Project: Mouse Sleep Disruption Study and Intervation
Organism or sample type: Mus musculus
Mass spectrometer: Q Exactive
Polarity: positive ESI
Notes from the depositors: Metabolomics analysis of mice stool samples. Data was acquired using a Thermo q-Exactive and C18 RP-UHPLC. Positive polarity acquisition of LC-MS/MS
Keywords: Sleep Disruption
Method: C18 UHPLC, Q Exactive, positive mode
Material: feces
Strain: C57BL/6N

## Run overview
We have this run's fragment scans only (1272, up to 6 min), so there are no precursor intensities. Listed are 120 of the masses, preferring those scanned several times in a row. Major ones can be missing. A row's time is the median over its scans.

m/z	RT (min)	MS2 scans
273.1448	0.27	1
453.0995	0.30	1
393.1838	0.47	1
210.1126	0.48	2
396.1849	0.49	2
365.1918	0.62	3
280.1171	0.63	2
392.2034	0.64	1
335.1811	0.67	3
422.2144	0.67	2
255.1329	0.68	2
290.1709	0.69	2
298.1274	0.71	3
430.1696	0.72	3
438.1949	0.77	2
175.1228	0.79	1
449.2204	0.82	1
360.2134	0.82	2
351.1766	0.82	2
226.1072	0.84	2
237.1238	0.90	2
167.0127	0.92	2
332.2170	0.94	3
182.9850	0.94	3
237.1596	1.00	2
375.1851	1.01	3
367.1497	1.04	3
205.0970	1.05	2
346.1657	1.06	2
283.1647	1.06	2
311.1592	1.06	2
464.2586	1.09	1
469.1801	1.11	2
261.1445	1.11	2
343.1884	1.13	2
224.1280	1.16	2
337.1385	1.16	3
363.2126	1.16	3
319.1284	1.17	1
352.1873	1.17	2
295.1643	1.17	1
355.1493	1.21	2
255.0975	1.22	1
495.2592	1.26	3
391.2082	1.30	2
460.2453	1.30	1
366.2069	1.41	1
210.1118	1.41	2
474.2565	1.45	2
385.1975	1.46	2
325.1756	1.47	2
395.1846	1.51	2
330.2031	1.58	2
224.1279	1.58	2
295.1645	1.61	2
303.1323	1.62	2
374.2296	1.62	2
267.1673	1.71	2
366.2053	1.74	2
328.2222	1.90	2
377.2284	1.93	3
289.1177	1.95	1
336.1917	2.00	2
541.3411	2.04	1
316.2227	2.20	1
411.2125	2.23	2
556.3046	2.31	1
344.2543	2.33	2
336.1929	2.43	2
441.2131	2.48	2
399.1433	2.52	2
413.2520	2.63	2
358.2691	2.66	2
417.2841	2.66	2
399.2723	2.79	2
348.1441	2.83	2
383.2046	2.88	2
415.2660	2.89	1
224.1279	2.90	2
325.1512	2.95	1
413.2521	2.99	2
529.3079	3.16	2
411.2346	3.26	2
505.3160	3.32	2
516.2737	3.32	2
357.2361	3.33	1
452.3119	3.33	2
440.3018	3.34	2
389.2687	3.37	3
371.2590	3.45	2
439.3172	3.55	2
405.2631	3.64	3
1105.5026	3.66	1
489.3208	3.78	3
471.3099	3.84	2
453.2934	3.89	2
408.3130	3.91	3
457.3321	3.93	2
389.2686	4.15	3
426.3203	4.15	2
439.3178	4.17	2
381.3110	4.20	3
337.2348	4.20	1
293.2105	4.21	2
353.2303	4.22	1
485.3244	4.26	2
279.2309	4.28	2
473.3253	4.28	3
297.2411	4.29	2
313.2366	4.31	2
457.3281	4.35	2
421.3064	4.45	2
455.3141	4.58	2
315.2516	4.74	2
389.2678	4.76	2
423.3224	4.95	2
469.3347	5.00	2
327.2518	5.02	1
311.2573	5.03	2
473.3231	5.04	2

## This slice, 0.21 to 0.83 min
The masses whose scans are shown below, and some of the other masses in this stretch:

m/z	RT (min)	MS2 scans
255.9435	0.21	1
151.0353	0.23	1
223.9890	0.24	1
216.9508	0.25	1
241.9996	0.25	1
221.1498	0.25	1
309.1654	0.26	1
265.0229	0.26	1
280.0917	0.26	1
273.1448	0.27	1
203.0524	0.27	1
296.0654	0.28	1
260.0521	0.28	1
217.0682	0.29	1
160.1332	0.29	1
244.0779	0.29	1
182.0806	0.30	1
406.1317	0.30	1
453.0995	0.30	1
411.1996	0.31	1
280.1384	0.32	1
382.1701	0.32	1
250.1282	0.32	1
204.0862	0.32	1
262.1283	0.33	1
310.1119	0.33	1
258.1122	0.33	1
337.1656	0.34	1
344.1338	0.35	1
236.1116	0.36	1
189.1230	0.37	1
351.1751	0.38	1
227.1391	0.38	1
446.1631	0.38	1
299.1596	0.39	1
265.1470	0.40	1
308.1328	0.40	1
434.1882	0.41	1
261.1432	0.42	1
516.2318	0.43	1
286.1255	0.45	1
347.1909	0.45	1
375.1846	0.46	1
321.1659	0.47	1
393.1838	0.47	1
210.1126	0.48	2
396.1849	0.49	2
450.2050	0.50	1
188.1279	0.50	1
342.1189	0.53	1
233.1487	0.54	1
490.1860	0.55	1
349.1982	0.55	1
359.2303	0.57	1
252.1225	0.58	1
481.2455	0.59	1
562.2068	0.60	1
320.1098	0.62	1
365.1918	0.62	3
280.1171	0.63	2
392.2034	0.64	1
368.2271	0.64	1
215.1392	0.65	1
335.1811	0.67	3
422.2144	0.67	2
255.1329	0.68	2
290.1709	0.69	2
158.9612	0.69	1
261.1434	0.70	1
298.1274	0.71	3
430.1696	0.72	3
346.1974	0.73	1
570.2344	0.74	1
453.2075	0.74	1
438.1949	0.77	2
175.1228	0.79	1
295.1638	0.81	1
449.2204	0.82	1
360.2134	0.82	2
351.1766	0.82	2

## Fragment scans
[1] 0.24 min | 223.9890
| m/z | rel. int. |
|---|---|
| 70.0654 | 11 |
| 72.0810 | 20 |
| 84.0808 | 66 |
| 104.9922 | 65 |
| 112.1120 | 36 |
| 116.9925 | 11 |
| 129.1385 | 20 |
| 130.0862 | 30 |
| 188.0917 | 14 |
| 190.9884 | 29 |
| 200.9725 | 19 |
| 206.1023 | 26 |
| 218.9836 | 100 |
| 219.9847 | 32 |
Formula: undetermined. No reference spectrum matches.

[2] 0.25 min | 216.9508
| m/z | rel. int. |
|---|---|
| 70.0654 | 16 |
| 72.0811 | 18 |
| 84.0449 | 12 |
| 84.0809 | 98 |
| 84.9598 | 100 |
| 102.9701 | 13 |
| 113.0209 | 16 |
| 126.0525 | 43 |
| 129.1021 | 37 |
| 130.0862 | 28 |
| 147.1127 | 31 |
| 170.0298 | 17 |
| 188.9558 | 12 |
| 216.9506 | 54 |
Precursor loses CO to 188.9558. Formula: undetermined. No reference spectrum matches.

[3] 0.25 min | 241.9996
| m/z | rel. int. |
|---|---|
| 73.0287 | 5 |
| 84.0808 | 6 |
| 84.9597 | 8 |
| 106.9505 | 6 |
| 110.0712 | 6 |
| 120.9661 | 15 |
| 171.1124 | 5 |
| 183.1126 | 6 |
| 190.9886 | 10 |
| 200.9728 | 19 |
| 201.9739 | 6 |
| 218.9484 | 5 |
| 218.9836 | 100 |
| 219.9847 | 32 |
Reads as inorganic or metal-containing ion.

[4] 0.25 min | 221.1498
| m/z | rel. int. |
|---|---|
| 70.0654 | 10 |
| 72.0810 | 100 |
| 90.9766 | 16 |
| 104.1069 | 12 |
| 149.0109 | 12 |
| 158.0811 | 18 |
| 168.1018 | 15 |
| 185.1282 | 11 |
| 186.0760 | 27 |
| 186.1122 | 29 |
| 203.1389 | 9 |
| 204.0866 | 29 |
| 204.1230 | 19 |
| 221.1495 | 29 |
C9H21N2O4+; most likely C9H20N2O4 as [M+H]+. No structure assigned.
Chance of each structure for C9H20N2O4 [M+H]+:
NCCCCNCC(=O)C(O)C(O)CO (in silico) 0.13
NCCCCNCC1(O)OCC(O)C1O (in silico) 0.03
not listed 0.84
Peak formulas, by exact mass:
m/z 70.0654 C4H8N+
m/z 72.0810 C4H10N+
m/z 104.1069 C5H14NO+
m/z 158.0811 C7H12NO3+
m/z 168.1018 C9H14NO2+
m/z 185.1282 C9H17N2O2+
m/z 186.1122 C9H16NO3+
m/z 203.1389 C9H19N2O3+
m/z 204.1230 C9H18NO4+
m/z 221.1495 precursor

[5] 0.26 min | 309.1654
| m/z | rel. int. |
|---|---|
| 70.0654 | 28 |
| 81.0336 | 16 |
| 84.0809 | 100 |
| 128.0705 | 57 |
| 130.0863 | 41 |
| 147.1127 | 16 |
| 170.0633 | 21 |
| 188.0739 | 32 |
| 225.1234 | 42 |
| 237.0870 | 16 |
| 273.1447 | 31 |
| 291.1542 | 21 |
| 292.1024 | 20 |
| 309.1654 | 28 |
Likely fructosyl-lysine, NC(CCCCNCC(=O)C(O)C(O)C(O)CO)C(=O)O (C12H24N2O7, [M+H]+). Class: Carboxylic acids and derivatives.
Chance of each structure for C12H24N2O7 [M+H]+:
fructosyl-lysine, NC(CCCCNCC(=O)C(O)C(O)C(O)CO)C(=O)O 0.74
not listed 0.26
Peak formulas, by exact mass:
m/z 70.0654 C4H8N+
m/z 81.0336 C5H5O+
m/z 84.0809 C5H10N+
m/z 128.0705 C6H10NO2+
m/z 130.0863 C6H12NO2+
m/z 147.1127 C6H15N2O2+
m/z 225.1234 C11H17N2O3+
m/z 273.1447 C12H21N2O5+
m/z 291.1542 C12H23N2O6+
m/z 309.1654 precursor

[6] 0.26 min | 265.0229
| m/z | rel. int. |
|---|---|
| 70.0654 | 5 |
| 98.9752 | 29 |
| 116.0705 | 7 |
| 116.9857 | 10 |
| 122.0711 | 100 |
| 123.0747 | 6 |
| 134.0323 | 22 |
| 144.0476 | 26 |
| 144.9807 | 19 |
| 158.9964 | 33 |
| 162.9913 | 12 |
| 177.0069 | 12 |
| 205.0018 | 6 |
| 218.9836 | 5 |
By mass alone: 116.0705 C5H10NO2+, 70.0654 C4H8N+. Candidate ion formulas, none certain: C6H9N4O6S+, score 0.13. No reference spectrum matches.

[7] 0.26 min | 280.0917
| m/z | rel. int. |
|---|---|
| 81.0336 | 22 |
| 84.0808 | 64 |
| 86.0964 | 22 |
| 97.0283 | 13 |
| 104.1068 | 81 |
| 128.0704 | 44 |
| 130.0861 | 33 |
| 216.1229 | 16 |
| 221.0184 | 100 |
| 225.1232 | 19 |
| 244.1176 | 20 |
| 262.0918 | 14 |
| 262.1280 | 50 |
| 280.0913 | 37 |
[M+Na]+ of C8H20NO6P; a weak lead is Glycero-3-phosphocholine, C[N+](C)(C)CCOP(=O)([O-])OCC(O)CO or something close to it.
Chance of each structure for C8H20NO6P [M+Na]+:
Glycero-3-phosphocholine, C[N+](C)(C)CCOP(=O)([O-])OCC(O)CO 0.16
not listed 0.84
Peak formulas, by exact mass:
m/z 81.0336 C5H5O+
m/z 84.0808 C5H10N+
m/z 86.0964 C5H12N+
m/z 97.0283 C5H5O2+
m/z 104.1068 C5H14NO+
m/z 128.0704 C6H10NO2+
m/z 130.0861 C6H12NO2+
m/z 221.0184 C5H11NaO6P+
m/z 280.0913 precursor

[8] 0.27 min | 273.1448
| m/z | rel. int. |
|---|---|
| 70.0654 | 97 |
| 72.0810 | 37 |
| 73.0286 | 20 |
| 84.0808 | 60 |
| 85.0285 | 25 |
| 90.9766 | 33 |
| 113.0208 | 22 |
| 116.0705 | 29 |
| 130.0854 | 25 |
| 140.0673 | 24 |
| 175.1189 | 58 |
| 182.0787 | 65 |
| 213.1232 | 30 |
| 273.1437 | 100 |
Comes out with scan 5, and the two masses fit one molecule, C12H24N2O7, as [M+H]+ there and [M+H-2H2O]+ here. That would make the ion C12H21N2O5+.
Peak formulas, by exact mass:
m/z 70.0654 C4H8N+
m/z 72.0810 C4H10N+
m/z 73.0286 C3H5O2+
m/z 84.0808 C5H10N+
m/z 85.0285 C4H5O2+
m/z 116.0705 C5H10NO2+
m/z 130.0854 C6H12NO2+
m/z 213.1232 C10H17N2O3+
m/z 273.1437 precursor

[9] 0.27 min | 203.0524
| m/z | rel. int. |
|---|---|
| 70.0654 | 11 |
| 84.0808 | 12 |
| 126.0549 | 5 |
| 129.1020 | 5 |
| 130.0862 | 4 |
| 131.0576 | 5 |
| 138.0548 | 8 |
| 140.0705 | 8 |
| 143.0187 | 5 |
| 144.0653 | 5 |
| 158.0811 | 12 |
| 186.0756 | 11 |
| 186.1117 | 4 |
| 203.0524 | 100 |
Formula: undetermined. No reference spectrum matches.

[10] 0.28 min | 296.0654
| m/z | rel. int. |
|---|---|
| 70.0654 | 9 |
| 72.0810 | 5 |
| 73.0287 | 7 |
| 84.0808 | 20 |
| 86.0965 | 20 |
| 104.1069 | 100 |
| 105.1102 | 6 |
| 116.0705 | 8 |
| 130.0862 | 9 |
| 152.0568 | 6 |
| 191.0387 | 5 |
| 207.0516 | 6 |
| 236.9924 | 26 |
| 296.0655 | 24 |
Appears at about the same time as scan 7, and the two masses fit one molecule, C8H20NO6P, as [M+Na]+ there and [M+K]+ here. Likely Glycero-3-phosphocholine, C[N+](C)(C)CCOP(=O)([O-])OCC(O)CO (C8H20NO6P, [M+K]+). Class: Glycerophospholipids.
Chance of each structure for C8H20NO6P [M+K]+:
Glycero-3-phosphocholine, C[N+](C)(C)CCOP(=O)([O-])OCC(O)CO 0.87
not listed 0.13
Peak formulas, by exact mass:
m/z 70.0654 C4H8N+
m/z 72.0810 C4H10N+
m/z 73.0287 C3H5O2+
m/z 84.0808 C5H10N+
m/z 86.0965 C5H12N+
m/z 104.1069 C5H14NO+ choline
m/z 116.0705 C5H10NO2+
m/z 130.0862 C6H12NO2+
m/z 236.9924 C5H11KO6P+
m/z 296.0655 precursor

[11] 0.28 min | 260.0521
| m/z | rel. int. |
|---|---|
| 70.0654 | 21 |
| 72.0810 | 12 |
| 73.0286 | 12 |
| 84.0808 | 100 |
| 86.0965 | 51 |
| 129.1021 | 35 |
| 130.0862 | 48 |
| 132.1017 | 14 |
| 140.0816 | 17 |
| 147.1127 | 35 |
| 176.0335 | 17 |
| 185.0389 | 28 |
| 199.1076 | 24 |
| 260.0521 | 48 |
Best ion formula, uncertain: C8H15KNO6+. Another ion of the same compound would help confirm this.
Peak formulas, by exact mass:
m/z 70.0654 C4H8N+
m/z 72.0810 C4H10N+
m/z 73.0286 C3H5O2+
m/z 84.0808 C5H10N+
m/z 86.0965 C5H12N+
m/z 130.0862 C6H12NO2+
m/z 132.1017 C6H14NO2+
m/z 260.0521 precursor

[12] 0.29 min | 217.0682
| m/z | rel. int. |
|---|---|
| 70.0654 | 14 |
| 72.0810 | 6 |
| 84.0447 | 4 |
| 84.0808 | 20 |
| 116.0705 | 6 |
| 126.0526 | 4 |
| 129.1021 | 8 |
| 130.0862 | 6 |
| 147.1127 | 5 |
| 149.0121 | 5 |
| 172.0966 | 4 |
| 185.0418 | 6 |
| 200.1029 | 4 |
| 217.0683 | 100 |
Precursor loses CH4O to 185.0418. By mass alone: 84.0447 C4H6NO+, 70.0654 C4H8N+. Formula: undetermined. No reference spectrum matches.

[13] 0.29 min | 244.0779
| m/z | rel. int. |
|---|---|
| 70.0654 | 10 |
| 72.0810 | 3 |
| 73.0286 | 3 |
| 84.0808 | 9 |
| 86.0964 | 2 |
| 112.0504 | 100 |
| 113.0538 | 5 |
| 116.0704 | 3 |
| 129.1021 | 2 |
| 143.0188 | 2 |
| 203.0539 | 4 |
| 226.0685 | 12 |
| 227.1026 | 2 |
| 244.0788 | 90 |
C8H15NNaO6+; most likely C8H15NO6 as [M+Na]+. No structure assigned. Class: Organooxygen compounds.
Chance of each structure for C8H15NO6 [M+Na]+:
N-Acetyl-D-Mannosamine, CC(=O)NC(C=O)C(O)C(O)C(O)CO 0.21
N-acetylglucosamine, CC(=O)NC1C(O)OC(CO)C(O)C1O 0.11
not listed 0.68
Peak formulas, by exact mass:
m/z 70.0654 C4H8N+
m/z 84.0808 C5H10N+
m/z 226.0685 C8H13NNaO5+
m/z 244.0788 precursor

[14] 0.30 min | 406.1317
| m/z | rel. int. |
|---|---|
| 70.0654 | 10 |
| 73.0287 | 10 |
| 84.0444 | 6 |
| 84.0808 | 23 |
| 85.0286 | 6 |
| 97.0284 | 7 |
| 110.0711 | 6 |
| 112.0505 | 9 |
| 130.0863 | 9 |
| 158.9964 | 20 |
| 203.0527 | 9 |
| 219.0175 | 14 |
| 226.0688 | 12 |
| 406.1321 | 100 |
[M+Na]+ of C14H25NO11; a weak lead is Gal.beta.1-4GlcNAc, CC(=O)NC1C(O)OC(CO)C(OC2OC(CO)C(O)C(O)C2O)C1O or something close to it. This scan alone may not settle the call.
Peak formulas, by exact mass:
m/z 70.0654 C4H8N+
m/z 73.0287 C3H5O2+
m/z 84.0444 C4H6NO+
m/z 84.0808 C5H10N+
m/z 85.0286 C4H5O2+
m/z 97.0284 C5H5O2+
m/z 130.0863 C6H12NO2+
m/z 203.0527 C6H12NaO6+
m/z 226.0688 C8H13NNaO5+
m/z 406.1321 precursor

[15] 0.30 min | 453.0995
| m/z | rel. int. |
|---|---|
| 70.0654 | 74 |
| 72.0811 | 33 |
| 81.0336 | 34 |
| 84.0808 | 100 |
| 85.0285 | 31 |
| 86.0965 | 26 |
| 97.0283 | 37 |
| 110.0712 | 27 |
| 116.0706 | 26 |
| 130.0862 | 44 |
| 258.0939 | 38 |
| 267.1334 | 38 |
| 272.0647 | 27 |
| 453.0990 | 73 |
By mass alone: 116.0706 C5H10NO2+, 86.0965 C5H12N+, 85.0285 C4H5O2+, 84.0808 C5H10N+, 72.0811 C4H10N+, 70.0654 C4H8N+. Formula: undetermined. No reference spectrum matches.

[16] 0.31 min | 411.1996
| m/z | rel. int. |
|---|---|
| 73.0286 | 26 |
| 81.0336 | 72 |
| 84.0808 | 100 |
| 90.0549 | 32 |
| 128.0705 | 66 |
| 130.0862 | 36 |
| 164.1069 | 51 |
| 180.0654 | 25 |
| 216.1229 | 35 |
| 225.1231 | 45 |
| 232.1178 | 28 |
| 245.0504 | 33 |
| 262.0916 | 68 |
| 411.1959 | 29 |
Best ion formula, uncertain: C16H31N2O10+.
Peak formulas, by exact mass:
m/z 73.0286 C3H5O2+
m/z 81.0336 C5H5O+
m/z 84.0808 C5H10N+
m/z 90.0549 C3H8NO2+
m/z 128.0705 C6H10NO2+
m/z 130.0862 C6H12NO2+
m/z 164.1069 C10H14NO+
m/z 180.0654 C9H10NO3+
m/z 216.1229 C10H18NO4+
m/z 225.1231 C11H17N2O3+
m/z 232.1178 C10H18NO5+
m/z 245.0504 C6H13O10+
m/z 262.0916 C10H16NO7+
m/z 411.1959 precursor

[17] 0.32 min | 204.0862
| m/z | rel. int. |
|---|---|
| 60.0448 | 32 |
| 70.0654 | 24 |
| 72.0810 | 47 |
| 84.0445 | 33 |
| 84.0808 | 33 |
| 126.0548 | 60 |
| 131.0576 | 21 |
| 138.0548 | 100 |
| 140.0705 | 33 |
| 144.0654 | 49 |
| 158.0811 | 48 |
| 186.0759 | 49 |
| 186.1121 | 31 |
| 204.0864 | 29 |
[M+H-H2O]+ of C8H15NO6; probably N-acetylglucosamine, CC(=O)NC1C(O)OC(CO)C(O)C1O or a near isomer. Class: Organooxygen compounds.
Chance of each structure for C8H15NO6 [M+H-H2O]+:
N-acetylglucosamine, CC(=O)NC1C(O)OC(CO)C(O)C1O 0.43
N-Acetyl-D-Mannosamine, CC(=O)NC(C=O)C(O)C(O)C(O)CO 0.05
CC(=O)NC1C(O)C(O)OC(CO)C1O 0.04
not listed 0.48
Peak formulas, by exact mass:
m/z 60.0448 C2H6NO+
m/z 70.0654 C4H8N+
m/z 72.0810 C4H10N+
m/z 84.0445 C4H6NO+
m/z 84.0808 C5H10N+
m/z 126.0548 C6H8NO2+
m/z 138.0548 C7H8NO2+
m/z 140.0705 C7H10NO2+
m/z 144.0654 C6H10NO3+
m/z 158.0811 C7H12NO3+
m/z 186.0759 C8H12NO4+
m/z 204.0864 precursor

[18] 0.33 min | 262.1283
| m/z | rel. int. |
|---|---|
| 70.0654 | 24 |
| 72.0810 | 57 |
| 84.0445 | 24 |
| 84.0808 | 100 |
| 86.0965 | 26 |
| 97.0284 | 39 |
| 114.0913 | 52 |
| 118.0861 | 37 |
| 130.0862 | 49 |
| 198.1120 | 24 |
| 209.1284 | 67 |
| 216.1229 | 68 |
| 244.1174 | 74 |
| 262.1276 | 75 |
Composition C11H20NO6+; not identified further. Class: Carboxylic acids and derivatives. This scan alone may not settle the call.
Peak formulas, by exact mass:
m/z 70.0654 C4H8N+
m/z 72.0810 C4H10N+
m/z 84.0445 C4H6NO+
m/z 84.0808 C5H10N+
m/z 86.0965 C5H12N+
m/z 97.0284 C5H5O2+
m/z 114.0913 C6H12NO+
m/z 118.0861 C5H12NO2+
m/z 130.0862 C6H12NO2+
m/z 198.1120 C10H16NO3+
m/z 216.1229 C10H18NO4+
m/z 244.1174 C11H18NO5+
m/z 262.1276 precursor

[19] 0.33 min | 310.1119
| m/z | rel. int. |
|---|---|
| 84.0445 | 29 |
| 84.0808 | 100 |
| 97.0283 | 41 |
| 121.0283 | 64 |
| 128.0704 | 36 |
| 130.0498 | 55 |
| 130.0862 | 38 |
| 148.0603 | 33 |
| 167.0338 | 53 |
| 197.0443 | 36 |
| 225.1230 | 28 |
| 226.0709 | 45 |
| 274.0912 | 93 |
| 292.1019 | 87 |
[M+H]+ of C11H19NO9; a weak lead is N-acetylneuraminate, CC(=O)NC1C(O)CC(O)(C(=O)O)OC1C(O)C(O)CO or something close to it.
Chance of each structure for C11H19NO9 [M+H]+:
N-acetylneuraminate, CC(=O)NC1C(O)CC(O)(C(=O)O)OC1C(O)C(O)CO 0.17
Aceneuramic acid, CC(=O)NC(C(O)CC(=O)C(=O)O)C(O)C(O)C(O)CO 0.16
CC(=O)NC1C(C(=O)O)OC(C(O)C(O)CO)C(O)C1O 0.06
CC(=O)NC(C(O)C(O)CO)C1OC(O)(C(=O)O)CC1O 0.04
CC(=O)NC1C(O)CC2(OC1C(O)C(O)CO)OC2(O)O 0.04
not listed 0.53
Peak formulas, by exact mass:
m/z 84.0445 C4H6NO+
m/z 84.0808 C5H10N+
m/z 97.0283 C5H5O2+
m/z 121.0283 C7H5O2+
m/z 128.0704 C6H10NO2+
m/z 130.0498 C5H8NO3+
m/z 130.0862 C6H12NO2+
m/z 148.0603 C5H10NO4+
m/z 167.0338 C8H7O4+
m/z 197.0443 C9H9O5+
m/z 226.0709 C10H12NO5+
m/z 274.0912 C11H16NO7+
m/z 292.1019 C11H18NO8+

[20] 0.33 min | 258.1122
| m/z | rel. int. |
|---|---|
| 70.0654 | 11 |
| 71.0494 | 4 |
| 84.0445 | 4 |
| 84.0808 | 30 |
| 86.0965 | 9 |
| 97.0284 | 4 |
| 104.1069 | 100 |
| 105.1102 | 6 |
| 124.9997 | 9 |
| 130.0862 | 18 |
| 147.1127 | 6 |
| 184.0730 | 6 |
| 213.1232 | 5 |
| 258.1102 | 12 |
Composition C8H21NO6P+; not identified further.
Peak formulas, by exact mass:
m/z 70.0654 C4H8N+
m/z 71.0494 C4H7O+
m/z 84.0445 C4H6NO+
m/z 84.0808 C5H10N+
m/z 86.0965 C5H12N+
m/z 104.1069 C5H14NO+
m/z 124.9997 C2H6O4P+
m/z 130.0862 C6H12NO2+
m/z 184.0730 C5H15NO4P+
m/z 258.1102 precursor

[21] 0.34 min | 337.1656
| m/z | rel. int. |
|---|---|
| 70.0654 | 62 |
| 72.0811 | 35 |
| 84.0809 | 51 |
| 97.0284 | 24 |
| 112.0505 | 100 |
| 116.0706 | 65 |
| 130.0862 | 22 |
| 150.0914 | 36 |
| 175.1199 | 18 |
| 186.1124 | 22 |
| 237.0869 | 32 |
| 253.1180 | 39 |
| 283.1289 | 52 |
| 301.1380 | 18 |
By mass alone: 116.0706 C5H10NO2+, 84.0809 C5H10N+, 72.0811 C4H10N+, 70.0654 C4H8N+. Formula: undetermined. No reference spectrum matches.

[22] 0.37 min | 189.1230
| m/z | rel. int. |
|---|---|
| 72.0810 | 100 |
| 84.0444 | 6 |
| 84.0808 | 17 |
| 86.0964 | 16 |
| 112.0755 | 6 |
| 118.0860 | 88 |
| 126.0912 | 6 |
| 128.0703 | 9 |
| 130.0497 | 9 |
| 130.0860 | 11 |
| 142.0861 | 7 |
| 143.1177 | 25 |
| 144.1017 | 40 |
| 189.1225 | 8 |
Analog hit: Gly-Val | CC(C)C(NC(=O)CN)C(=O)O | [M+H]+ | delta +14.0157 | +CH2. Formula C8H16N2O3, [M+H]+. Treat the relationship as a lead only.
Peak formulas, by exact mass:
m/z 72.0810 C4H10N+
m/z 84.0444 C4H6NO+
m/z 84.0808 C5H10N+
m/z 86.0964 C5H12N+
m/z 112.0755 C6H10NO+
m/z 118.0860 C5H12NO2+
m/z 128.0703 C6H10NO2+
m/z 130.0860 C6H12NO2+
m/z 142.0861 C7H12NO2+
m/z 143.1177 C7H15N2O+
m/z 144.1017 C7H14NO2+
m/z 189.1225 precursor

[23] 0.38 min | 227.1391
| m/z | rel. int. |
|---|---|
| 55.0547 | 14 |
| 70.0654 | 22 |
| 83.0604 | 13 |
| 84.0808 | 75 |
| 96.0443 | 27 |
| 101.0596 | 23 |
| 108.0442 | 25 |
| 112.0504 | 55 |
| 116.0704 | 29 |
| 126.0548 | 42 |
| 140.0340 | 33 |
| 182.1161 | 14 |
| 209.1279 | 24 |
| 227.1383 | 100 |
Best ion formula, uncertain: C11H19N2O3+.
Peak formulas, by exact mass:
m/z 55.0547 C4H7+
m/z 70.0654 C4H8N+
m/z 83.0604 C4H7N2+
m/z 84.0808 C5H10N+
m/z 96.0443 C5H6NO+
m/z 101.0596 C5H9O2+
m/z 108.0442 C6H6NO+
m/z 116.0704 C5H10NO2+
m/z 126.0548 C6H8NO2+
m/z 140.0340 C6H6NO3+
m/z 182.1161 C10H16NO2+
m/z 209.1279 C11H17N2O2+
m/z 227.1383 precursor

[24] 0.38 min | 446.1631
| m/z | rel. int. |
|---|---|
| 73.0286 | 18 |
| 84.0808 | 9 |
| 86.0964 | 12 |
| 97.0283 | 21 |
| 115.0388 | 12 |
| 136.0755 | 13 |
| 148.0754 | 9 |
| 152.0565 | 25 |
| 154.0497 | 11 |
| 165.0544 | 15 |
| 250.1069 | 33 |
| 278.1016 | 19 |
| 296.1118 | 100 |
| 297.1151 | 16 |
C19H28NO11+; most likely C19H27NO11 as [M+H]+. No structure assigned.
Peak formulas, by exact mass:
m/z 73.0286 C3H5O2+
m/z 84.0808 C5H10N+
m/z 86.0964 C5H12N+
m/z 97.0283 C5H5O2+
m/z 115.0388 C5H7O3+
m/z 136.0755 C8H10NO+
m/z 148.0754 C9H10NO+
m/z 154.0497 C7H8NO3+
m/z 165.0544 C9H9O3+
m/z 250.1069 C13H16NO4+
m/z 278.1016 C14H16NO5+
m/z 296.1118 C14H18NO6+

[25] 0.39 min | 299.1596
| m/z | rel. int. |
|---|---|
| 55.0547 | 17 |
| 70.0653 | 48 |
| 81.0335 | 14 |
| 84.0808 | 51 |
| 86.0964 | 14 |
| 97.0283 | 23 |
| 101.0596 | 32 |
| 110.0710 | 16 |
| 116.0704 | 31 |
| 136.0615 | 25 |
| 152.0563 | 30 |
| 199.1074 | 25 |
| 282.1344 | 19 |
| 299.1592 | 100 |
Best ion formula, uncertain: C14H23N2O5+.
Peak formulas, by exact mass:
m/z 55.0547 C4H7+
m/z 70.0653 C4H8N+
m/z 81.0335 C5H5O+
m/z 84.0808 C5H10N+
m/z 86.0964 C5H12N+
m/z 97.0283 C5H5O2+
m/z 101.0596 C5H9O2+
m/z 116.0704 C5H10NO2+
m/z 136.0615 C4H10NO4+
m/z 152.0563 C4H10NO5+
m/z 199.1074 C9H15N2O3+
m/z 282.1344 C14H20NO5+
m/z 299.1592 precursor

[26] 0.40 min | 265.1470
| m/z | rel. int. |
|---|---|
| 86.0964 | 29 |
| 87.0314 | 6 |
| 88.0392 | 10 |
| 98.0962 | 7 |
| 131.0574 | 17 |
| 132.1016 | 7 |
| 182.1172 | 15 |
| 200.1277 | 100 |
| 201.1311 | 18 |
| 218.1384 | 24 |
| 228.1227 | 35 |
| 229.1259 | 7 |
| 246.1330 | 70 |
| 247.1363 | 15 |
C11H22NO6+; most likely C11H21NO6 as [M+H]+. No structure assigned. Class: Carboxylic acids and derivatives. What was isolated is the M+1 isotope of that ion.

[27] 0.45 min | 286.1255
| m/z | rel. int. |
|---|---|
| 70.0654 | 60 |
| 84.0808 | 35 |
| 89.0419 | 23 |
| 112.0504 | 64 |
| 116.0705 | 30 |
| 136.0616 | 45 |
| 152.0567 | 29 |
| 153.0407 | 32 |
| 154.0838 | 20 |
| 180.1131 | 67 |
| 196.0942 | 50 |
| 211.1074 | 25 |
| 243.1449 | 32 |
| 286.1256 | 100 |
Composition C11H21NNaO6+; not identified further. Another ion of the same compound would help confirm this.
Peak formulas, by exact mass:
m/z 70.0654 C4H8N+
m/z 84.0808 C5H10N+
m/z 116.0705 C5H10NO2+
m/z 153.0407 C7H7NO3+•
m/z 154.0838 C6H13NNaO2+
m/z 196.0942 C8H15NNaO3+
m/z 286.1256 precursor

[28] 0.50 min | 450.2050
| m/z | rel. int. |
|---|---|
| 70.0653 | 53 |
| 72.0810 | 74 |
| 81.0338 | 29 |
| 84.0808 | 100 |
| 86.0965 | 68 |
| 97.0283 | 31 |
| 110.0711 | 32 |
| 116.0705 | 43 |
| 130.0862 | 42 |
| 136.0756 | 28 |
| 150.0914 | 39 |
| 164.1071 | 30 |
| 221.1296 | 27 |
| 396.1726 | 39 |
Precursor loses 3 H2O to 396.1726. By mass alone: 116.0705 C5H10NO2+, 86.0965 C5H12N+, 84.0808 C5H10N+, 72.0810 C4H10N+, 70.0653 C4H8N+. Candidate ion formulas, none certain: C22H32N3O5S+, score 0.12. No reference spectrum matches.

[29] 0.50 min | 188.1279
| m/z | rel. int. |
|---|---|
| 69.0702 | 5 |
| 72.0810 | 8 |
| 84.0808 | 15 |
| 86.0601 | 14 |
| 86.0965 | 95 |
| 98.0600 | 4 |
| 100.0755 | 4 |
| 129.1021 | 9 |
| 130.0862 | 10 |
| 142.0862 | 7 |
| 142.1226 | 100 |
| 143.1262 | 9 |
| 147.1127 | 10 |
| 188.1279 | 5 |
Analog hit: 2-methyl-2-(piperidin-1-yl)propanoic acid | CC(C)(C(=O)O)N1CCCCC1 | [M+H]+ | delta +15.9949 | +O. Formula C9H17NO3, [M+H]+. The formula is firmer than the structure.
Peak formulas, by exact mass:
m/z 69.0702 C5H9+
m/z 84.0808 C5H10N+
m/z 86.0601 C4H8NO+
m/z 86.0965 C5H12N+
m/z 100.0755 C5H10NO+
m/z 142.1226 C8H16NO+
m/z 188.1279 precursor

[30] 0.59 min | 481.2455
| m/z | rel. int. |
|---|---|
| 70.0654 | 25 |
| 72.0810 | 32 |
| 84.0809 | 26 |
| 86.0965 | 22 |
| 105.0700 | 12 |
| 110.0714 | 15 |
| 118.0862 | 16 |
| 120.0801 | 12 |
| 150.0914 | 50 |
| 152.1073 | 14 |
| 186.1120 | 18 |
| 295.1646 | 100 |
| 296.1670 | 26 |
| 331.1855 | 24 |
By mass alone: 118.0862 C5H12NO2+, 105.0700 C8H9+, 86.0965 C5H12N+, 84.0809 C5H10N+, 72.0810 C4H10N+, 70.0654 C4H8N+. Formula: undetermined. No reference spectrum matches.

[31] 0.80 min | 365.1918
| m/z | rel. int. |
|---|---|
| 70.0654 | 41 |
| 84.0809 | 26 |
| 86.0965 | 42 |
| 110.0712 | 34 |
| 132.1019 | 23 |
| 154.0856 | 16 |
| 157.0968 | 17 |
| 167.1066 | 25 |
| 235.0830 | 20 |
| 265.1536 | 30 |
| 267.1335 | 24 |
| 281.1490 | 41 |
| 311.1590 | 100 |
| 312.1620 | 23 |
C15H29N2O8+; most likely C15H28N2O8 as [M+H]+. No structure assigned.
Peak formulas, by exact mass:
m/z 70.0654 C4H8N+
m/z 84.0809 C5H10N+
m/z 86.0965 C5H12N+
m/z 132.1019 C6H14NO2+
m/z 154.0856 C8H12NO2+
m/z 157.0968 C7H13N2O2+
m/z 167.1066 C10H15O2+
m/z 235.0830 C12H13NO4+•
m/z 265.1536 C14H21N2O3+
m/z 267.1335 C13H19N2O4+
m/z 281.1490 C14H21N2O4+
m/z 311.1590 C15H23N2O5+

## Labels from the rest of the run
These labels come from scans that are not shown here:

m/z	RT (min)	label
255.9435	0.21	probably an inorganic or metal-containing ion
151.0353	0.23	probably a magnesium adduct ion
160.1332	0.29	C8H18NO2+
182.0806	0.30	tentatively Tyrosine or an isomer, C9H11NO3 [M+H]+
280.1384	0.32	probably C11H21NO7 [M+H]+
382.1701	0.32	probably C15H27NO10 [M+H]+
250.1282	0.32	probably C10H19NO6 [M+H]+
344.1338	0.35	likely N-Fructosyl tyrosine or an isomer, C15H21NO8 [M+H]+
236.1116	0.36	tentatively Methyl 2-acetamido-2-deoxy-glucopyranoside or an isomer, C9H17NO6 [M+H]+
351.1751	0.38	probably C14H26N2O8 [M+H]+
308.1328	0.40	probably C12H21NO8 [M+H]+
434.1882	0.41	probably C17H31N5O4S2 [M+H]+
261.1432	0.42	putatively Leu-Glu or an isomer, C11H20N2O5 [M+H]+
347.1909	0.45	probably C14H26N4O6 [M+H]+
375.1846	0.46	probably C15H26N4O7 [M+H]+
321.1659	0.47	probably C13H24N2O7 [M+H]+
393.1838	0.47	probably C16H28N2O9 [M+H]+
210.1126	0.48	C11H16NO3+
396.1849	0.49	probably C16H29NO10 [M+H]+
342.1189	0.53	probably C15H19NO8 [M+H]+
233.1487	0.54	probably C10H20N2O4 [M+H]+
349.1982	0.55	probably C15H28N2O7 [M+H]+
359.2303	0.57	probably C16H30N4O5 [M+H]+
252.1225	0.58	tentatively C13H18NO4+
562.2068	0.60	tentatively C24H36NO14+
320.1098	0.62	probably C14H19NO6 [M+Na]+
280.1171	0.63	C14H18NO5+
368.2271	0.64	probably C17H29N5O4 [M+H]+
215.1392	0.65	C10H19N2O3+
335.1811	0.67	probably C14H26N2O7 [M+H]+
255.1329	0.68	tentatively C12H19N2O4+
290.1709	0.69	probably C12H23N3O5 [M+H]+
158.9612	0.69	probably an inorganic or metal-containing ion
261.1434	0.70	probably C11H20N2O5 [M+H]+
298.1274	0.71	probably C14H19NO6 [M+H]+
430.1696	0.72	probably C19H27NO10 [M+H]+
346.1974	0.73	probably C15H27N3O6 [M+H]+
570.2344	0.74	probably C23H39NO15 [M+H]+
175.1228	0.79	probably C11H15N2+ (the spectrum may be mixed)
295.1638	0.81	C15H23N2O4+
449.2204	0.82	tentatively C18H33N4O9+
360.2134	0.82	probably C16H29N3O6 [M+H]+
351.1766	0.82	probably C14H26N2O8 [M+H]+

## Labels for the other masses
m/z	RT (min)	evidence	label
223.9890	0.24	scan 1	unknown
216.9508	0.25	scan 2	unknown
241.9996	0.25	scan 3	probably an inorganic or metal-containing ion
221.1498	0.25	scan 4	probably C9H20N2O4 [M+H]+
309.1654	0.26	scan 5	likely fructosyl-lysine, C12H24N2O7 [M+H]+
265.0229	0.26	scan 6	unknown
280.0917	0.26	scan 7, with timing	probably [M+Na]+ of the molecule that gives 296.0654 (likely Glycero-3-phosphocholine)
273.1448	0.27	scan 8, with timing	probably [M+H-2H2O]+ of the molecule that gives 309.1654 (likely fructosyl-lysine)
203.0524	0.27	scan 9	unknown
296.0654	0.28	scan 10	likely Glycero-3-phosphocholine, C8H20NO6P [M+K]+
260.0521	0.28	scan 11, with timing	probably [M+K]+ of the molecule that gives 244.0779 (C8H15NO6)
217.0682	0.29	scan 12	unknown
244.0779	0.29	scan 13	probably C8H15NO6 [M+Na]+
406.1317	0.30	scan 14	tentatively Gal.beta.1-4GlcNAc or an isomer, C14H25NO11 [M+Na]+
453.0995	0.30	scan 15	unknown
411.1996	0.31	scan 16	tentatively C16H31N2O10+
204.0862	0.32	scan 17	likely N-acetylglucosamine or an isomer, C8H15NO6 [M+H-H2O]+
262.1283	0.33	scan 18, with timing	probably [M+H-H2O]+ of the molecule that gives 280.1384 (C11H21NO7)
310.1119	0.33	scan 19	tentatively N-acetylneuraminate or an isomer, C11H19NO9 [M+H]+
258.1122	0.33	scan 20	C8H21NO6P+
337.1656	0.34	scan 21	unknown
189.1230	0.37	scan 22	probably C8H16N2O3 [M+H]+
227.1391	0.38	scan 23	tentatively C11H19N2O3+
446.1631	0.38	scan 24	probably C19H27NO11 [M+H]+
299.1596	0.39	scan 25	tentatively C14H23N2O5+
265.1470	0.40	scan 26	perhaps an isotope peak of C11H22NO6+
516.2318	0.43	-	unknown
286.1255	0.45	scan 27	probably C11H21NNaO6+
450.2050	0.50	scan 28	unknown
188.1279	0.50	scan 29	probably C9H17NO3 [M+H]+
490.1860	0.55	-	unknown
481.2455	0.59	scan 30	unknown
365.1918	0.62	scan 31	probably C15H28N2O8 [M+H]+
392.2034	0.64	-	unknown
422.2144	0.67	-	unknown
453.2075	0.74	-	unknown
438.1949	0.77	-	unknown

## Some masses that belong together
- At 0.26 min, 2 masses probably come from one molecule, likely fructosyl-lysine (C12H24N2O7): 309.1654 [M+H]+ and 273.1448 [M+H-2H2O]+.
- At 0.28 min, 2 masses probably come from one molecule, likely Glycero-3-phosphocholine (C8H20NO6P): 296.0654 [M+K]+ and 280.0917 [M+Na]+.
- At 0.29 min, 2 masses probably come from one molecule, C8H15NO6: 244.0779 [M+Na]+ and 260.0521 [M+K]+.
- At 0.32 min, 2 masses probably come from one molecule, C11H21NO7: 280.1384 [M+H]+ and 262.1283 [M+H-H2O]+.